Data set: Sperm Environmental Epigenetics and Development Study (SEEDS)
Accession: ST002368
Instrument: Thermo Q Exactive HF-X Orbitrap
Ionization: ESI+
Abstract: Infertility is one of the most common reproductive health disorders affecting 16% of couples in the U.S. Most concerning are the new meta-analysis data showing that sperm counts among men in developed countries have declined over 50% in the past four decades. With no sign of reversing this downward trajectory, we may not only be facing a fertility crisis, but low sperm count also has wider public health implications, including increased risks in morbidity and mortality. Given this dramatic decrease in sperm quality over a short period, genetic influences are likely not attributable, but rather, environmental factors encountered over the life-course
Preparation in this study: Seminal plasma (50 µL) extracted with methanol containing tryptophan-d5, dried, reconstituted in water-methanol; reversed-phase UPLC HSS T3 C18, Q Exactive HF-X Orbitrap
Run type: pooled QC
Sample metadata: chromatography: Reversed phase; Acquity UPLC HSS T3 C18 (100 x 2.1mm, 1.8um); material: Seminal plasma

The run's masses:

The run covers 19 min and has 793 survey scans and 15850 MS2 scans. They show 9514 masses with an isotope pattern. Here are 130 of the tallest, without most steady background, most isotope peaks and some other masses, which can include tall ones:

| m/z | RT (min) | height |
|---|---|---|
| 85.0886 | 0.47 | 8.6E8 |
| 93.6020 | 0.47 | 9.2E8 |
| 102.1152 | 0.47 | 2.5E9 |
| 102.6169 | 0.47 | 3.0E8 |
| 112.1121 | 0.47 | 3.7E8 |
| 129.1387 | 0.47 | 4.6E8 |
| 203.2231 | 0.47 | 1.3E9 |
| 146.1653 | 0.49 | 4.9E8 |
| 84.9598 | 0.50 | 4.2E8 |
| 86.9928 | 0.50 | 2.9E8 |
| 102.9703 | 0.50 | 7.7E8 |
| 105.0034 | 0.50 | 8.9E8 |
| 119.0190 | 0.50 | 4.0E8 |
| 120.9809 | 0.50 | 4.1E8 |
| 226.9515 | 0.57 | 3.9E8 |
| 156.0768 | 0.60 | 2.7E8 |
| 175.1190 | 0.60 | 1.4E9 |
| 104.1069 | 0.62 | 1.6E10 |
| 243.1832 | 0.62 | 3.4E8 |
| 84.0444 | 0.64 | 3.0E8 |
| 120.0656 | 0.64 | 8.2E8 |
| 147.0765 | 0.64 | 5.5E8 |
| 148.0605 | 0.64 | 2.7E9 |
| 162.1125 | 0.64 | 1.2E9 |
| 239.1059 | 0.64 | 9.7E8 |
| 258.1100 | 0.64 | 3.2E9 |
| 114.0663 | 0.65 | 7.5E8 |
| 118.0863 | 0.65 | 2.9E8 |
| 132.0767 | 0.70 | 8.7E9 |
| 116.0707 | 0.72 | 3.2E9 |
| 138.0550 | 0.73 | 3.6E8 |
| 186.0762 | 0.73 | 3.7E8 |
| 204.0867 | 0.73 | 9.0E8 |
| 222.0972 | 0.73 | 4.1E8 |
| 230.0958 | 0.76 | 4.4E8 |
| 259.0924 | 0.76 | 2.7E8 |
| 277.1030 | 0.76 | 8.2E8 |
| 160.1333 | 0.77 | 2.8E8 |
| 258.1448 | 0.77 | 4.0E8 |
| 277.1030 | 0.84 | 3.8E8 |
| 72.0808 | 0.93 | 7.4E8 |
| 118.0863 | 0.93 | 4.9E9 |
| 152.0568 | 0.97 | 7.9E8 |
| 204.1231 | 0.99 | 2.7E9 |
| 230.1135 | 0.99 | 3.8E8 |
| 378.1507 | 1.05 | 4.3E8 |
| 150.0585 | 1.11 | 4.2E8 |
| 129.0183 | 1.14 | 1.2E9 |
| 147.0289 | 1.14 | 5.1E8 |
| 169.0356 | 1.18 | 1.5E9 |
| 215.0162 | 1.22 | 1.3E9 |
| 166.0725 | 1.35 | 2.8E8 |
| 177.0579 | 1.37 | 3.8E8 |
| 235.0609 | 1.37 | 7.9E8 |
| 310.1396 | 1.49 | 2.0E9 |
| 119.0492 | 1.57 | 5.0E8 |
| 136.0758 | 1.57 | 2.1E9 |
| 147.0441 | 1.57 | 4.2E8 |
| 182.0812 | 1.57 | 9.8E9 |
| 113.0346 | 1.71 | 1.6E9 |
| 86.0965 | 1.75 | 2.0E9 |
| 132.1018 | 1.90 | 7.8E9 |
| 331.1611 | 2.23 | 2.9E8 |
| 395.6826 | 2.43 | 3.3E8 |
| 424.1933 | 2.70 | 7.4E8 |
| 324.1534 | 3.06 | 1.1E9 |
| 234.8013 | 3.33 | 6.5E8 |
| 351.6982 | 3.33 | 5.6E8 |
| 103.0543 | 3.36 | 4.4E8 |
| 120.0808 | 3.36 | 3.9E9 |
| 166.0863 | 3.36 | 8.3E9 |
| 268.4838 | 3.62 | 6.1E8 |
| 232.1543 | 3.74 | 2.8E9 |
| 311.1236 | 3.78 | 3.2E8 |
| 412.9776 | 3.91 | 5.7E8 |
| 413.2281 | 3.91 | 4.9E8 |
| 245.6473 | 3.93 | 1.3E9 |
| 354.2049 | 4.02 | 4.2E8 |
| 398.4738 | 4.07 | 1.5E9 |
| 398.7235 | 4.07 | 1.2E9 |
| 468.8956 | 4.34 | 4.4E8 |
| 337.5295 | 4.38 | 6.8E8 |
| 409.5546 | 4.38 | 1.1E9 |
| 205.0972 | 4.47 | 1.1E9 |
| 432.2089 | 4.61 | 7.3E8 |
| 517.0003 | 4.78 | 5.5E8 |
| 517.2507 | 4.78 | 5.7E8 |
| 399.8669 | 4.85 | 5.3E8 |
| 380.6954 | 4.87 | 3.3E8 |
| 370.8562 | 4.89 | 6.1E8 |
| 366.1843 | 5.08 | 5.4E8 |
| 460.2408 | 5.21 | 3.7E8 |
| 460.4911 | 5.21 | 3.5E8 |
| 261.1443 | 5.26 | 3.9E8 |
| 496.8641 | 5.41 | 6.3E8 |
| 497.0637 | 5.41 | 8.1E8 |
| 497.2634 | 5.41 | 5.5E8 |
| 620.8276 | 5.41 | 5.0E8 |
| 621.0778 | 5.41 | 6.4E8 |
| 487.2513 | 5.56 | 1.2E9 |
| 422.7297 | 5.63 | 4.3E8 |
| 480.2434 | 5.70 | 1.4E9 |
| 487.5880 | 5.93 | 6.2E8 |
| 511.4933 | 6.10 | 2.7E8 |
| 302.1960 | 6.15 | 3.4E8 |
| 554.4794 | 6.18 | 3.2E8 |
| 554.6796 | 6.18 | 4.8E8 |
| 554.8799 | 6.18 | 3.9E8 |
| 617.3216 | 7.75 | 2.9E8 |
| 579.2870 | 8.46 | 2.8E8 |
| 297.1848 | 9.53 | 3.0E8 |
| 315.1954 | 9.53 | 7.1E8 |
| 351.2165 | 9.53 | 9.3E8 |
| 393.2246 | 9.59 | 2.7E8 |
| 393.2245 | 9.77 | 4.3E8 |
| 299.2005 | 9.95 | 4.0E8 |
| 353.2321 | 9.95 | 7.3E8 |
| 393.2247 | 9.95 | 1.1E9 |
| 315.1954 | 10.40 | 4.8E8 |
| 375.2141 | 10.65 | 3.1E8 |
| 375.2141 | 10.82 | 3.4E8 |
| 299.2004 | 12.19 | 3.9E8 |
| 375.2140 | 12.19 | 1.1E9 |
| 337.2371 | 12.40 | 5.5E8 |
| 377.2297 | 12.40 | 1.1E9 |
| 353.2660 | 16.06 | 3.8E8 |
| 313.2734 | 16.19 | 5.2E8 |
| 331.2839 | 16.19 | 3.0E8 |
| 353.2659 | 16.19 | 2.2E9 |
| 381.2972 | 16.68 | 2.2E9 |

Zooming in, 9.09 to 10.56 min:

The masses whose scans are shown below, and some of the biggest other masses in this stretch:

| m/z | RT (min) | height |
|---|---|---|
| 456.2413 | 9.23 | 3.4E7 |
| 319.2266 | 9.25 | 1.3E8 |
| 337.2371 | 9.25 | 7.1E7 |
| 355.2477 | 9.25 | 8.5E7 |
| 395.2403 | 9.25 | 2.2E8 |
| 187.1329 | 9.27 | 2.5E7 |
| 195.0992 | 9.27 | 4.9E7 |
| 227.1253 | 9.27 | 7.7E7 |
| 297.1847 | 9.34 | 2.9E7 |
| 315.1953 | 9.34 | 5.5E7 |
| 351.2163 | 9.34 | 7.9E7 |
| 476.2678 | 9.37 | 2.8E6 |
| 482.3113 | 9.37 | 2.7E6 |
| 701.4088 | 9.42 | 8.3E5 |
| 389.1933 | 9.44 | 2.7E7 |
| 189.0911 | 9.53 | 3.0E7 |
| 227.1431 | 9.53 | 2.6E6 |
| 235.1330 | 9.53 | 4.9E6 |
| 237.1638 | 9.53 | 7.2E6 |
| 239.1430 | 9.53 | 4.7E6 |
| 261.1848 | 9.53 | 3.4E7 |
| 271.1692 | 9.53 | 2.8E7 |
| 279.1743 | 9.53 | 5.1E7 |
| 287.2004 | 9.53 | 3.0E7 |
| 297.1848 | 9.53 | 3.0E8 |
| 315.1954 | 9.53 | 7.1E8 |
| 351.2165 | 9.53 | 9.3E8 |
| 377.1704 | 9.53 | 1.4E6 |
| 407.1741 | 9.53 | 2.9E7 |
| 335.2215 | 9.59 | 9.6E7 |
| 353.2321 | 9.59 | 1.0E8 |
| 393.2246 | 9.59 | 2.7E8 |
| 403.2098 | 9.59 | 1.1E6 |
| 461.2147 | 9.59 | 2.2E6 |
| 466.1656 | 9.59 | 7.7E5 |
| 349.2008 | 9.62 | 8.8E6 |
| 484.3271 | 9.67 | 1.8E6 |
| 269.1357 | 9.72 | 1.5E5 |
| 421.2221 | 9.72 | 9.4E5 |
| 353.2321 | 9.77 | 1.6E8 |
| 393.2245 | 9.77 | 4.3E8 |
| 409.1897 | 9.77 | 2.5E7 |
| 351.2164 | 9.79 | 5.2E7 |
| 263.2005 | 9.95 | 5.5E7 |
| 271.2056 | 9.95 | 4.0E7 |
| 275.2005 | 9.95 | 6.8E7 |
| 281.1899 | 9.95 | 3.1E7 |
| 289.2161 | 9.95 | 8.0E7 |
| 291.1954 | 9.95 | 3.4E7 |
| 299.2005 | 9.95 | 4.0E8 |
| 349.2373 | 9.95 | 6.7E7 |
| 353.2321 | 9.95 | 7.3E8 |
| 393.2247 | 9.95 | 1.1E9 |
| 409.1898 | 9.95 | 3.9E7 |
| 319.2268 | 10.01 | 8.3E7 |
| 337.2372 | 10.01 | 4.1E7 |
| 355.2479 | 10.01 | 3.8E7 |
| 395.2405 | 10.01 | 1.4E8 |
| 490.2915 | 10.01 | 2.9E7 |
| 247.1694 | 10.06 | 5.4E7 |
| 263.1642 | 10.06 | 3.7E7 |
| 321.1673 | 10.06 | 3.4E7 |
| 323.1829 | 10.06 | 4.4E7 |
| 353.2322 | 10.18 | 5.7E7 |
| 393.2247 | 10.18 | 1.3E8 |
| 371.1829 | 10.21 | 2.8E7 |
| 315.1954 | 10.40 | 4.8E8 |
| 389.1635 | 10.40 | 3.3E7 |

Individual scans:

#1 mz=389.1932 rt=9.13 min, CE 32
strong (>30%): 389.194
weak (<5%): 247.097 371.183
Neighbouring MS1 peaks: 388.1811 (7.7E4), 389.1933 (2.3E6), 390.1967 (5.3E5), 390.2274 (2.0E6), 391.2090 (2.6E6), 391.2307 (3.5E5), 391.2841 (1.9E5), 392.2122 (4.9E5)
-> Ion formula probably C20H30NaO6+.
Annotated peaks: m/z 247.097 C14H15O4+; m/z 371.183 C20H28NaO5+ loss of H2O; m/z 389.194 C20H30NaO6+ (precursor)

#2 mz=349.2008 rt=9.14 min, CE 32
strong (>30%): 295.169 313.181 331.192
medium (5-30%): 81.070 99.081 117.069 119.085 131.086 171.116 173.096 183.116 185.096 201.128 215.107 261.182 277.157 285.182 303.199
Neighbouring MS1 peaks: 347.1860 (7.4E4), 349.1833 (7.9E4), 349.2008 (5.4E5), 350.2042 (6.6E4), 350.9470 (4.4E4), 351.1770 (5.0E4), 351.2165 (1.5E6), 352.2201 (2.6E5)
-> Ion formula C20H29O5+; adduct and structure open. Likely class: Prenol lipids.
Annotated peaks: m/z 81.070 C6H9+; m/z 99.081 C6H11O+; m/z 119.085 C9H11+; m/z 131.086 C10H11+; m/z 171.116 C13H15+ loss of C7H14O5; m/z 173.096 C12H13O+ loss of C8H16O4; m/z 185.096 C13H13O+ loss of C7H16O4; m/z 201.128 C14H17O+ loss of C6H12O4; m/z 215.107 C14H15O2+ loss of C6H14O3; m/z 295.169 C20H23O2+ loss of 3 H2O; m/z 313.181 C20H25O3+ loss of 2 H2O; m/z 331.192 C20H27O4+ loss of H2O

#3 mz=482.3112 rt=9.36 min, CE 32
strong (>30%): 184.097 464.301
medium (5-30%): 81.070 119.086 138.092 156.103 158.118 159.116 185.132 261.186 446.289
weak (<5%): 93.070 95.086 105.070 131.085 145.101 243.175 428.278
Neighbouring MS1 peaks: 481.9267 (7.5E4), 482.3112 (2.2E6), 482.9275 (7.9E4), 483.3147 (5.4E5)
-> Ion formula C26H44NO7+; adduct and structure open.
Annotated peaks: m/z 81.070 C6H9+; m/z 93.070 C7H9+; m/z 105.070 C8H9+; m/z 119.086 C9H11+; m/z 131.085 C10H11+; m/z 138.092 C8H12NO+; m/z 158.118 C8H16NO2+; m/z 159.116 C12H15+; m/z 184.097 C9H14NO3+; m/z 185.132 C14H17+; m/z 243.175 C17H23O+; m/z 446.289 C26H40NO5+ loss of 2 H2O; m/z 464.301 C26H42NO6+ loss of H2O

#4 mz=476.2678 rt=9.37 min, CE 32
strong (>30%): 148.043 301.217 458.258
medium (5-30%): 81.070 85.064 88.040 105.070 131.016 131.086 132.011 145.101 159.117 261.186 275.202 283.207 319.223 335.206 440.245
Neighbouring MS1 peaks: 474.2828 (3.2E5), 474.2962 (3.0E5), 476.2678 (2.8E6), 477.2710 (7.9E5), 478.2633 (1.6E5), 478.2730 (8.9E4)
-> C23H42NO7S+; most likely C23H41NO7S as [M+H]+. No structure assigned. Likely class: Fatty Acyls.
Annotated peaks: m/z 81.070 C6H9+; m/z 85.064 C5H9O+; m/z 88.040 C3H6NO2+; m/z 105.070 C8H9+; m/z 131.016 C5H7O2S+; m/z 131.086 C10H11+; m/z 132.011 C4H6NO2S+; m/z 145.101 C11H13+; m/z 148.043 C5H10NO2S+; m/z 159.117 C12H15+; m/z 261.186 C17H25O2+; m/z 283.207 C20H27O+; m/z 301.217 C20H29O2+; m/z 335.206 C16H31O7+ loss of C7H11NS; m/z 458.258 C23H40NO6S+ loss of H2O

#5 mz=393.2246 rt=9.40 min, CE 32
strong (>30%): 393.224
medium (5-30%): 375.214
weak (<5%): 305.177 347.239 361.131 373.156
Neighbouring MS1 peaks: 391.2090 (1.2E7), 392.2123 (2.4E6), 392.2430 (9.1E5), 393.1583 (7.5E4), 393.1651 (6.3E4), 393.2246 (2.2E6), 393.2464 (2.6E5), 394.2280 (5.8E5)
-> Ion formula C20H34NaO6+; adduct and structure open.
Chance of each structure for C20H34O6 [M+Na]+: 6-keto-PGF1a, CCCCCC(O)C=CC1C(O)CC(O)C1CC(=O)CCCCC(=O)O: 0.36; grayanotoxin III, CC1(O)CC23CC(O)C4(O)C(CC(O)C4(C)C)C(C)(O)C2CCC1C3O: 0.05; Kalmanol, CC1(O)CC2(O)CC(O)C3(O)C(CC(O)C3(C)C)C(C)(O)C3CCC1C32: 0.04; something else: 0.55
Annotated peaks: m/z 375.214 C20H32NaO5+ loss of H2O; m/z 393.224 C20H34NaO6+ (precursor)

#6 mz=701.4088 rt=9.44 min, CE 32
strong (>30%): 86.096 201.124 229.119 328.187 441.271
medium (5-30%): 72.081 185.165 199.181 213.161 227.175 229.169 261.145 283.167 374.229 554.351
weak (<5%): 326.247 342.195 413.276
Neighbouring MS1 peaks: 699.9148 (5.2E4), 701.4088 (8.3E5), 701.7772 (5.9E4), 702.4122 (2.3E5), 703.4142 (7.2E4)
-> C32H57N6O11+; most likely C32H56N6O11 as [M+H]+. No structure assigned. Likely class: Carboxylic acids and derivatives.
Annotated peaks: m/z 72.081 C4H10N+; m/z 86.096 C5H12N+; m/z 185.165 C10H21N2O+; m/z 199.181 C11H23N2O+; m/z 201.124 C9H17N2O3+; m/z 213.161 C11H21N2O2+; m/z 227.175 C12H23N2O2+; m/z 229.119 C10H17N2O4+; m/z 229.169 C15H21N2+; m/z 261.145 C11H21N2O5+; m/z 283.167 C15H19N6+; m/z 326.247 C22H32NO+; m/z 328.187 C15H26N3O5+; m/z 374.229 C17H32N3O6+

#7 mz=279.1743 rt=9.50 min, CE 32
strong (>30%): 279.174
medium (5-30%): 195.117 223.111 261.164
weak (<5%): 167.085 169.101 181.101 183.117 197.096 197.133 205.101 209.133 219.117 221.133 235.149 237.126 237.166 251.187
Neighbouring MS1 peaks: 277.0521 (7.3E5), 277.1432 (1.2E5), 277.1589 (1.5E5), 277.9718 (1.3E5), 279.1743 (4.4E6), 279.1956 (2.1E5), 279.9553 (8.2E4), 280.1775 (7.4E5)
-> Ion formula C20H23O+; adduct and structure open.
Annotated peaks: m/z 167.085 C13H11+ loss of C7H12O; m/z 169.101 C13H13+ loss of C7H10O; m/z 181.101 C14H13+ loss of C6H10O; m/z 183.117 C14H15+ loss of C6H8O; m/z 195.117 C15H15+ loss of C5H8O; m/z 197.096 C14H13O+ loss of C6H10; m/z 197.133 C15H17+ loss of C5H6O; m/z 205.101 C16H13+ loss of C4H10O; m/z 209.133 C16H17+ loss of C4H6O; m/z 219.117 C17H15+ loss of C3H8O; m/z 221.133 C17H17+ loss of C3H6O; m/z 223.111 C16H15O+ loss of C4H8; m/z 235.149 C18H19+ loss of C2H4O; m/z 261.164 C20H21+ loss of H2O; m/z 279.174 C20H23O+ (precursor)

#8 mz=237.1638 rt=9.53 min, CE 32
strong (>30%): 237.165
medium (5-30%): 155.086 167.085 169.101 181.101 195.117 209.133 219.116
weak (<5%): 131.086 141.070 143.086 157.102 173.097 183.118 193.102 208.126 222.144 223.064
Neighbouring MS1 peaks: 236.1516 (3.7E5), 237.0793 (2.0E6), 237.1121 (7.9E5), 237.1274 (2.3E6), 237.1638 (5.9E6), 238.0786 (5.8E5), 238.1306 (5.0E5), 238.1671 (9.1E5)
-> Ion formula C18H21+; adduct and structure open.
Annotated peaks: m/z 131.086 C10H11+ loss of C8H10; m/z 141.070 C11H9+ loss of C7H12; m/z 143.086 C11H11+ loss of C7H10; m/z 155.086 C12H11+ loss of C6H10; m/z 157.102 C12H13+ loss of C6H8; m/z 167.085 C13H11+ loss of C5H10; m/z 169.101 C13H13+ loss of C5H8; m/z 181.101 C14H13+ loss of C4H8; m/z 183.118 C14H15+ loss of C4H6; m/z 193.102 C15H13+ loss of C3H8; m/z 195.117 C15H15+ loss of C3H6; m/z 209.133 C16H17+ loss of C2H4; m/z 237.165 C18H21+ (precursor)

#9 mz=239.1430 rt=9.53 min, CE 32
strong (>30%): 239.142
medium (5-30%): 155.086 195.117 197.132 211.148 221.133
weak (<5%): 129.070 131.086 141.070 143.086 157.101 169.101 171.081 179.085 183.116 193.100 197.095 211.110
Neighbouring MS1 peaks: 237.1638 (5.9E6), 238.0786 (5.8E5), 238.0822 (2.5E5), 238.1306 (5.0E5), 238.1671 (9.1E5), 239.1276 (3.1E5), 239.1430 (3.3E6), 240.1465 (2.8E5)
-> Ion formula C17H19O+; adduct and structure open.
Annotated peaks: m/z 129.070 C10H9+ loss of C7H10O; m/z 131.086 C10H11+ loss of C7H8O; m/z 141.070 C11H9+ loss of C6H10O; m/z 143.086 C11H11+ loss of C6H8O; m/z 155.086 C12H11+ loss of C5H8O; m/z 157.101 C12H13+ loss of C5H6O; m/z 169.101 C13H13+ loss of C4H6O; m/z 171.081 C12H11O+ loss of C5H8; m/z 179.085 C14H11+ loss of C3H8O; m/z 183.116 C14H15+ loss of C3H4O; m/z 195.117 C15H15+ loss of C2H4O; m/z 197.132 C15H17+ loss of C2H2O; m/z 211.148 C16H19+ loss of CO; m/z 221.133 C17H17+ loss of H2O; m/z 239.142 C17H19O+ (precursor)

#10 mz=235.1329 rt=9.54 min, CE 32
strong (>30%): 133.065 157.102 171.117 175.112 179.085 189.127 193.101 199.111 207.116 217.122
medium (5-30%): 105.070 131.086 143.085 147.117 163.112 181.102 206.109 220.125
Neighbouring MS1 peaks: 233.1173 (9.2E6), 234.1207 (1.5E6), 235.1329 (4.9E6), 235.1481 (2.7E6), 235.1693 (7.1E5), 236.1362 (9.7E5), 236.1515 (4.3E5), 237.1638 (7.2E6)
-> Ion formula C14H19O3+; adduct and structure open.
Annotated peaks: m/z 105.070 C8H9+ loss of C6H10O3; m/z 131.086 C10H11+ loss of C4H8O3; m/z 133.065 C9H9O+ loss of C5H10O2; m/z 143.085 C11H11+ loss of C3H8O3; m/z 147.117 C11H15+ loss of C3H4O3; m/z 157.102 C12H13+ loss of C2H6O3; m/z 163.112 C11H15O+ loss of C3H4O2; m/z 171.117 C13H15+ loss of CH2O2 + H2O; m/z 175.112 C12H15O+ loss of C2H4O2; m/z 181.102 C14H13+ loss of 3 H2O; m/z 189.127 C13H17O+ loss of CH2O2; m/z 199.111 C14H15O+ loss of 2 H2O; m/z 217.122 C14H17O2+ loss of H2O

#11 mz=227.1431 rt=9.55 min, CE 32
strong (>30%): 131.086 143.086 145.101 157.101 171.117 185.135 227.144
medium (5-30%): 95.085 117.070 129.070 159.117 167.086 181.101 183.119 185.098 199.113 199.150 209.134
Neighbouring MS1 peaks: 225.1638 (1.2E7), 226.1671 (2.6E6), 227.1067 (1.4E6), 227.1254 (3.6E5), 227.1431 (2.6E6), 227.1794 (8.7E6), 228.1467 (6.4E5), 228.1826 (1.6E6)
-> Ion formula C16H19O+; adduct and structure open.
Annotated peaks: m/z 95.085 C7H11+ loss of C9H8O; m/z 117.070 C9H9+ loss of C7H10O; m/z 129.070 C10H9+ loss of C6H10O; m/z 131.086 C10H11+ loss of C6H8O; m/z 143.086 C11H11+ loss of C5H8O; m/z 145.101 C11H13+ loss of C5H6O; m/z 157.101 C12H13+ loss of C4H6O; m/z 159.117 C12H15+ loss of C4H4O; m/z 167.086 C13H11+ loss of C3H8O; m/z 171.117 C13H15+ loss of C3H4O; m/z 181.101 C14H13+ loss of C2H6O; m/z 227.144 C16H19O+ (precursor)

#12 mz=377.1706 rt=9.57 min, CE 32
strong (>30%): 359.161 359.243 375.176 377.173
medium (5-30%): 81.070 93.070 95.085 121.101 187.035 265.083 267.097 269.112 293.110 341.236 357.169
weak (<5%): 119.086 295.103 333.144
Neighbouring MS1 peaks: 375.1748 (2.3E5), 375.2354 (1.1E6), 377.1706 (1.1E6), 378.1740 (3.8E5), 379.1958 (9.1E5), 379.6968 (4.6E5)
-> Losses from the precursor: H2O to 359.161. Small ions: 121.101 C9H13+, 95.085 C7H11+, 93.070 C7H9+, 81.070 C6H9+. Formula: undetermined. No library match.

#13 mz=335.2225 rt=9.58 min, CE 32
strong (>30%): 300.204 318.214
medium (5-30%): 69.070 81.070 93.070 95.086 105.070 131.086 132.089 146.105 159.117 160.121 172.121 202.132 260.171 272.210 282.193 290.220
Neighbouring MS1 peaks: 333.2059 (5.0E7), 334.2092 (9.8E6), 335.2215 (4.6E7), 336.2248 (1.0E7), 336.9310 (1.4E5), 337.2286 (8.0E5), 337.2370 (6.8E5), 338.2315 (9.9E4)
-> Small ions: 159.117 C12H15+, 131.086 C10H11+, 105.070 C8H9+, 95.086 C7H11+, 93.070 C7H9+, 81.070 C6H9+, 69.070 C5H9+. Formula: undetermined. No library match.

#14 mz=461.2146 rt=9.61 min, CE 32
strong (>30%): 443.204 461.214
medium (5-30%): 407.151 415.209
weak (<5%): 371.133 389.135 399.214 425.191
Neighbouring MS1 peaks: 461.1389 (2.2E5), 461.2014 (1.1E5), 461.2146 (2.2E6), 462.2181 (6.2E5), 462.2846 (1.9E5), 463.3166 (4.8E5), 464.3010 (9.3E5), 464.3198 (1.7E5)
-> C23H34NaO8+; most likely C23H34O8 as [M+Na]+. No structure assigned.
Annotated peaks: m/z 415.209 C22H32NaO6+ loss of CH2O2; m/z 443.204 C23H32NaO7+ loss of H2O; m/z 461.214 C23H34NaO8+ (precursor)

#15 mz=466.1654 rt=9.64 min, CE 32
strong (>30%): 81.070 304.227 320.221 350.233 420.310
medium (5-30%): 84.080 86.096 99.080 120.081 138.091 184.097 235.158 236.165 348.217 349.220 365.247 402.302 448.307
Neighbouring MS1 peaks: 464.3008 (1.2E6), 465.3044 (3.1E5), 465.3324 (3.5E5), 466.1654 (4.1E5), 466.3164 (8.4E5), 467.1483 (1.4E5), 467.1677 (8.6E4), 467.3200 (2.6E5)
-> Small ions: 138.091 C8H12NO+, 120.081 C8H10N+, 99.080 C6H11O+, 86.096 C5H12N+, 84.080 C5H10N+, 81.070 C6H9+. Formula: undetermined. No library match. The spectrum may be mixed.

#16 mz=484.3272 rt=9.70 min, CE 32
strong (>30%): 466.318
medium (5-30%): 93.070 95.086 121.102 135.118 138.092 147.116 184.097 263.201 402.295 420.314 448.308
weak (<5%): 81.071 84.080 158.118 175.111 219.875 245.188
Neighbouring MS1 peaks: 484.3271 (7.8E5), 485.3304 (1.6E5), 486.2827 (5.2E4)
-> C26H46NO7+; most likely C26H45NO7 as [M+H]+. No structure assigned.
Annotated peaks: m/z 81.071 C6H9+; m/z 93.070 C7H9+; m/z 95.086 C7H11+; m/z 121.102 C9H13+; m/z 138.092 C8H12NO+; m/z 147.116 C11H15+; m/z 158.118 C8H16NO2+; m/z 184.097 C9H14NO3+; m/z 263.201 C17H27O2+; m/z 466.318 C26H44NO6+ loss of H2O

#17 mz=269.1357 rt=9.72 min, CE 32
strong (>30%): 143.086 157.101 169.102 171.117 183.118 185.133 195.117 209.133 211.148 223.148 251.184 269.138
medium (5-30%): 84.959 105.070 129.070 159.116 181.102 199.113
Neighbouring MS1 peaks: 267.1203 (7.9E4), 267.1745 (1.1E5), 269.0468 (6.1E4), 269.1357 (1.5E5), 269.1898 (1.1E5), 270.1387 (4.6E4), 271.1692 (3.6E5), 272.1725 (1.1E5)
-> Ion formula probably C12H22NaO5+. The call may need more than this one scan. The spectrum may be mixed.

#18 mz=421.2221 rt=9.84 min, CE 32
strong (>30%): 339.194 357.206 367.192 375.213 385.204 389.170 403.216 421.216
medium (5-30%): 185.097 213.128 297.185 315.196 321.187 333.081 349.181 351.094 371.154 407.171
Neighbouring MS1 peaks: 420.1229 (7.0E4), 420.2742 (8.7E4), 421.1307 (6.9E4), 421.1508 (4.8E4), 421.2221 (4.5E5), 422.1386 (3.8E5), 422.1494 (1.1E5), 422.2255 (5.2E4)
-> Losses from the precursor: 3 H2O to 367.192, CH2O2 + H2O to 357.206. Formula: undetermined. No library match.

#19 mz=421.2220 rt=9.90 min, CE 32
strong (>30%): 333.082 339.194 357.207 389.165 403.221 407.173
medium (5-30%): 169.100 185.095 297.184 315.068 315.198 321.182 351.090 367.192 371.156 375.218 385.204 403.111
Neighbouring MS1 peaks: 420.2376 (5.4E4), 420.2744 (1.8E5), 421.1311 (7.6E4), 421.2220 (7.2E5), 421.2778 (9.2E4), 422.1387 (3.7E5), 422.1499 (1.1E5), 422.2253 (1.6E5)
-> Ion formula probably C23H33O7+. A better scan would help confirm this. Some main peaks are unassigned, so the spectrum may be mixed.

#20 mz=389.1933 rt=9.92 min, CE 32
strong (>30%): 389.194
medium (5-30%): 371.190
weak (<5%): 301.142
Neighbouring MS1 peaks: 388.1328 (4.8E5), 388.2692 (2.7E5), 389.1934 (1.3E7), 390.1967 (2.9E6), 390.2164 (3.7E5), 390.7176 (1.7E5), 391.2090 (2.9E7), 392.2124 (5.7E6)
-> Ion formula C20H30NaO6+; adduct and structure open. A better scan would help confirm this.

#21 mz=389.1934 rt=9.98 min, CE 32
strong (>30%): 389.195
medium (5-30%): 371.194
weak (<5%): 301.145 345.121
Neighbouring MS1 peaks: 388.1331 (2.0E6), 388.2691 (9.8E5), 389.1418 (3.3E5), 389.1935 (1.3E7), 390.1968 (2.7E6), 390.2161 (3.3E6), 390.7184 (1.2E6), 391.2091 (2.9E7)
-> Ion formula C20H30NaO6+; adduct and structure open. A better scan would help confirm this.

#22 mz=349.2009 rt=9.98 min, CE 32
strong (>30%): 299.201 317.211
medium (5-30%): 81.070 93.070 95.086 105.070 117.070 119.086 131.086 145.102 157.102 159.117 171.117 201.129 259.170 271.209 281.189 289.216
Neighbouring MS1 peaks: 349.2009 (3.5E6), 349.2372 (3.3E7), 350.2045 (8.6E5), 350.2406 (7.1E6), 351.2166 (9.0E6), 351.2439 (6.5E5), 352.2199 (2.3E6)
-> Ion formula C20H29O5+; adduct and structure open. The spectrum may be mixed.
Annotated peaks: m/z 81.070 C6H9+; m/z 93.070 C7H9+; m/z 95.086 C7H11+; m/z 105.070 C8H9+; m/z 117.070 C9H9+; m/z 119.086 C9H11+; m/z 131.086 C10H11+; m/z 145.102 C11H13+; m/z 157.102 C12H13+ loss of C8H16O5; m/z 159.117 C12H15+ loss of C8H14O5; m/z 171.117 C13H15+ loss of C7H14O5; m/z 259.170 C17H23O2+ loss of C3H6O3

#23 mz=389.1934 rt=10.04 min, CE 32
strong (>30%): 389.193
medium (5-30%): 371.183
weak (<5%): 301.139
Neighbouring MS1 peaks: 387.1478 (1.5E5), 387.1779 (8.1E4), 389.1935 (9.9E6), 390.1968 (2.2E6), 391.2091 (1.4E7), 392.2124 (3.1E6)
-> C20H30NaO6+; most likely C20H30O6 as [M+Na]+. No structure assigned.
Annotated peaks: m/z 371.183 C20H28NaO5+ loss of H2O; m/z 389.193 C20H30NaO6+ (precursor)

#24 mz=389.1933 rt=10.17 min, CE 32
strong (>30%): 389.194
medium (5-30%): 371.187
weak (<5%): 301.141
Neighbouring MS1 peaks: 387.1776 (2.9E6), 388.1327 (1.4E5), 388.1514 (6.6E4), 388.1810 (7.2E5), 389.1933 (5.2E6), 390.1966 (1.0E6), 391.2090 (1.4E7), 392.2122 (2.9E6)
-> Ion formula probably C20H30NaO6+. A better scan would help confirm this.

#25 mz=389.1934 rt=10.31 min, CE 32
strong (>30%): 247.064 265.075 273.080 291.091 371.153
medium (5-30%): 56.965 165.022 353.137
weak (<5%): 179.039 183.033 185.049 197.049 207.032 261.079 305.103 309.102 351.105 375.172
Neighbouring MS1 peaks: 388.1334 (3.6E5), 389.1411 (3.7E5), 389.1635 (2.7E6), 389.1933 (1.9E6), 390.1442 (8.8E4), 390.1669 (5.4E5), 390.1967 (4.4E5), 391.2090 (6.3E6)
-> Ion formula probably C20H30NaO6+. A better scan would help confirm this. The spectrum may be mixed.

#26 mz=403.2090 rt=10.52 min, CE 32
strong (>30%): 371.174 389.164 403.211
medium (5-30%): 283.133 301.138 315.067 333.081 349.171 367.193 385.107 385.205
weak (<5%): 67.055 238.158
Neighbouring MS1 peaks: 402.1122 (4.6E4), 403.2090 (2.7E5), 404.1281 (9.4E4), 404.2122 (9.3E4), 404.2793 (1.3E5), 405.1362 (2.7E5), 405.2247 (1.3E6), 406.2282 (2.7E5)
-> Ion formula probably C21H32NaO6+. Some main peaks are unassigned, so the spectrum may be mixed.

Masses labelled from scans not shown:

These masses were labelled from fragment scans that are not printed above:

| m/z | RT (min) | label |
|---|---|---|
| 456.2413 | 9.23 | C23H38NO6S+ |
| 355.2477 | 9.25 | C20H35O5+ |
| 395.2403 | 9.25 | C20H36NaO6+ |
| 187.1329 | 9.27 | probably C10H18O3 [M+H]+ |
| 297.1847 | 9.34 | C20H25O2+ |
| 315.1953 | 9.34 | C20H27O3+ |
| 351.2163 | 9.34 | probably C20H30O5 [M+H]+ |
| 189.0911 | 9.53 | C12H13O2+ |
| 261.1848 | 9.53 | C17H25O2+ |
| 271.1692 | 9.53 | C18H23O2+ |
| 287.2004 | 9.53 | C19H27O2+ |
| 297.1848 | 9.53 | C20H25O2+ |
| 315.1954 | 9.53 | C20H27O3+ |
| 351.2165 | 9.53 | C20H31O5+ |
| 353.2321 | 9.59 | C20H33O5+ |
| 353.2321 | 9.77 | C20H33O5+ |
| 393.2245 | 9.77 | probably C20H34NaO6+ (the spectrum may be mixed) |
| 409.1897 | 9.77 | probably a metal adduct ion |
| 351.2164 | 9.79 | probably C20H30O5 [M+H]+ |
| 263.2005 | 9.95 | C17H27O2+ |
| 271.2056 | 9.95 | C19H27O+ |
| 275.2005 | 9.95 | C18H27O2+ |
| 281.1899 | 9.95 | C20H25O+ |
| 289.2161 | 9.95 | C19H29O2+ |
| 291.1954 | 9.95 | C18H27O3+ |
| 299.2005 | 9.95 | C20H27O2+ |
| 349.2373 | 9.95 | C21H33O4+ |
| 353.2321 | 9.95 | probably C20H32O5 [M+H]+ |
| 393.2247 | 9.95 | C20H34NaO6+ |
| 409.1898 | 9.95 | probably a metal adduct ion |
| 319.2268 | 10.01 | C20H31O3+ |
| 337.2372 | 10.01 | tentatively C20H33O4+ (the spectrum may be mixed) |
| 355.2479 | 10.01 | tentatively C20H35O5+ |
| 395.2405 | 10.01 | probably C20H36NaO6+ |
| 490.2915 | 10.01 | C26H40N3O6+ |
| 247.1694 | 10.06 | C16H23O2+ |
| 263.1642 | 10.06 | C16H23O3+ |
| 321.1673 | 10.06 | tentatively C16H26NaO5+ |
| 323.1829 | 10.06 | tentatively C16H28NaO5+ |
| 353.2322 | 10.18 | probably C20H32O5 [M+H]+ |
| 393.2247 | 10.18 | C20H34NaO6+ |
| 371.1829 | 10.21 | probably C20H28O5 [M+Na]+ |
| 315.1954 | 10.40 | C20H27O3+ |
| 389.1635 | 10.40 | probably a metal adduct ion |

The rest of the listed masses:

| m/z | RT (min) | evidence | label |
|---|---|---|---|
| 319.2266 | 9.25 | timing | probably [M+H-2H2O]+ of the molecule that gives 355.2477 (C20H34O5) |
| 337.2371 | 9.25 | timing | probably [M+H-H2O]+ of the molecule that gives 355.2477 (C20H34O5) |
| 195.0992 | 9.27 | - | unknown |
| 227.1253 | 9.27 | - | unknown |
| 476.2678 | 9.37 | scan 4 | probably C23H41NO7S [M+H]+ |
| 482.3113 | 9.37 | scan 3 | C26H44NO7+ |
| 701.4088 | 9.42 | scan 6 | probably C32H56N6O11 [M+H]+ |
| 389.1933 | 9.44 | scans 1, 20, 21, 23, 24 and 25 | probably C20H30O6 [M+Na]+ |
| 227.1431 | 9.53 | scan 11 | C16H19O+ |
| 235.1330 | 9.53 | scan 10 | C14H19O3+ |
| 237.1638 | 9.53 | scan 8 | C18H21+ |
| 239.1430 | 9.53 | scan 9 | C17H19O+ |
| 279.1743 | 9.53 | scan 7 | C20H23O+ |
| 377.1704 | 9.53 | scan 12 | unknown |
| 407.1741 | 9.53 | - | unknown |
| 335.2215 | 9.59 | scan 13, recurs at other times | unknown (perhaps background, or a peak's tail) |
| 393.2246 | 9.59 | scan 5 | C20H34NaO6+ |
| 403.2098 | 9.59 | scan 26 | tentatively C21H32NaO6+ (the spectrum may be mixed) |
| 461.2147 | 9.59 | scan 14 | probably C23H34O8 [M+Na]+ |
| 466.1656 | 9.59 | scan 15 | unknown |
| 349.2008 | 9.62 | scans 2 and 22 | C20H29O5+ |
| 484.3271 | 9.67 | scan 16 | probably C26H45NO7 [M+H]+ |
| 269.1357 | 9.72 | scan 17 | tentatively C12H22NaO5+ (the spectrum may be mixed) |
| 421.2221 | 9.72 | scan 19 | tentatively C23H33O7+ (the spectrum may be mixed) |

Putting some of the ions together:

- At 9.25 min, 3 masses probably come from one molecule, C20H34O5: 355.2477 [M+H]+, 337.2371 [M+H-H2O]+ and 319.2266 [M+H-2H2O]+.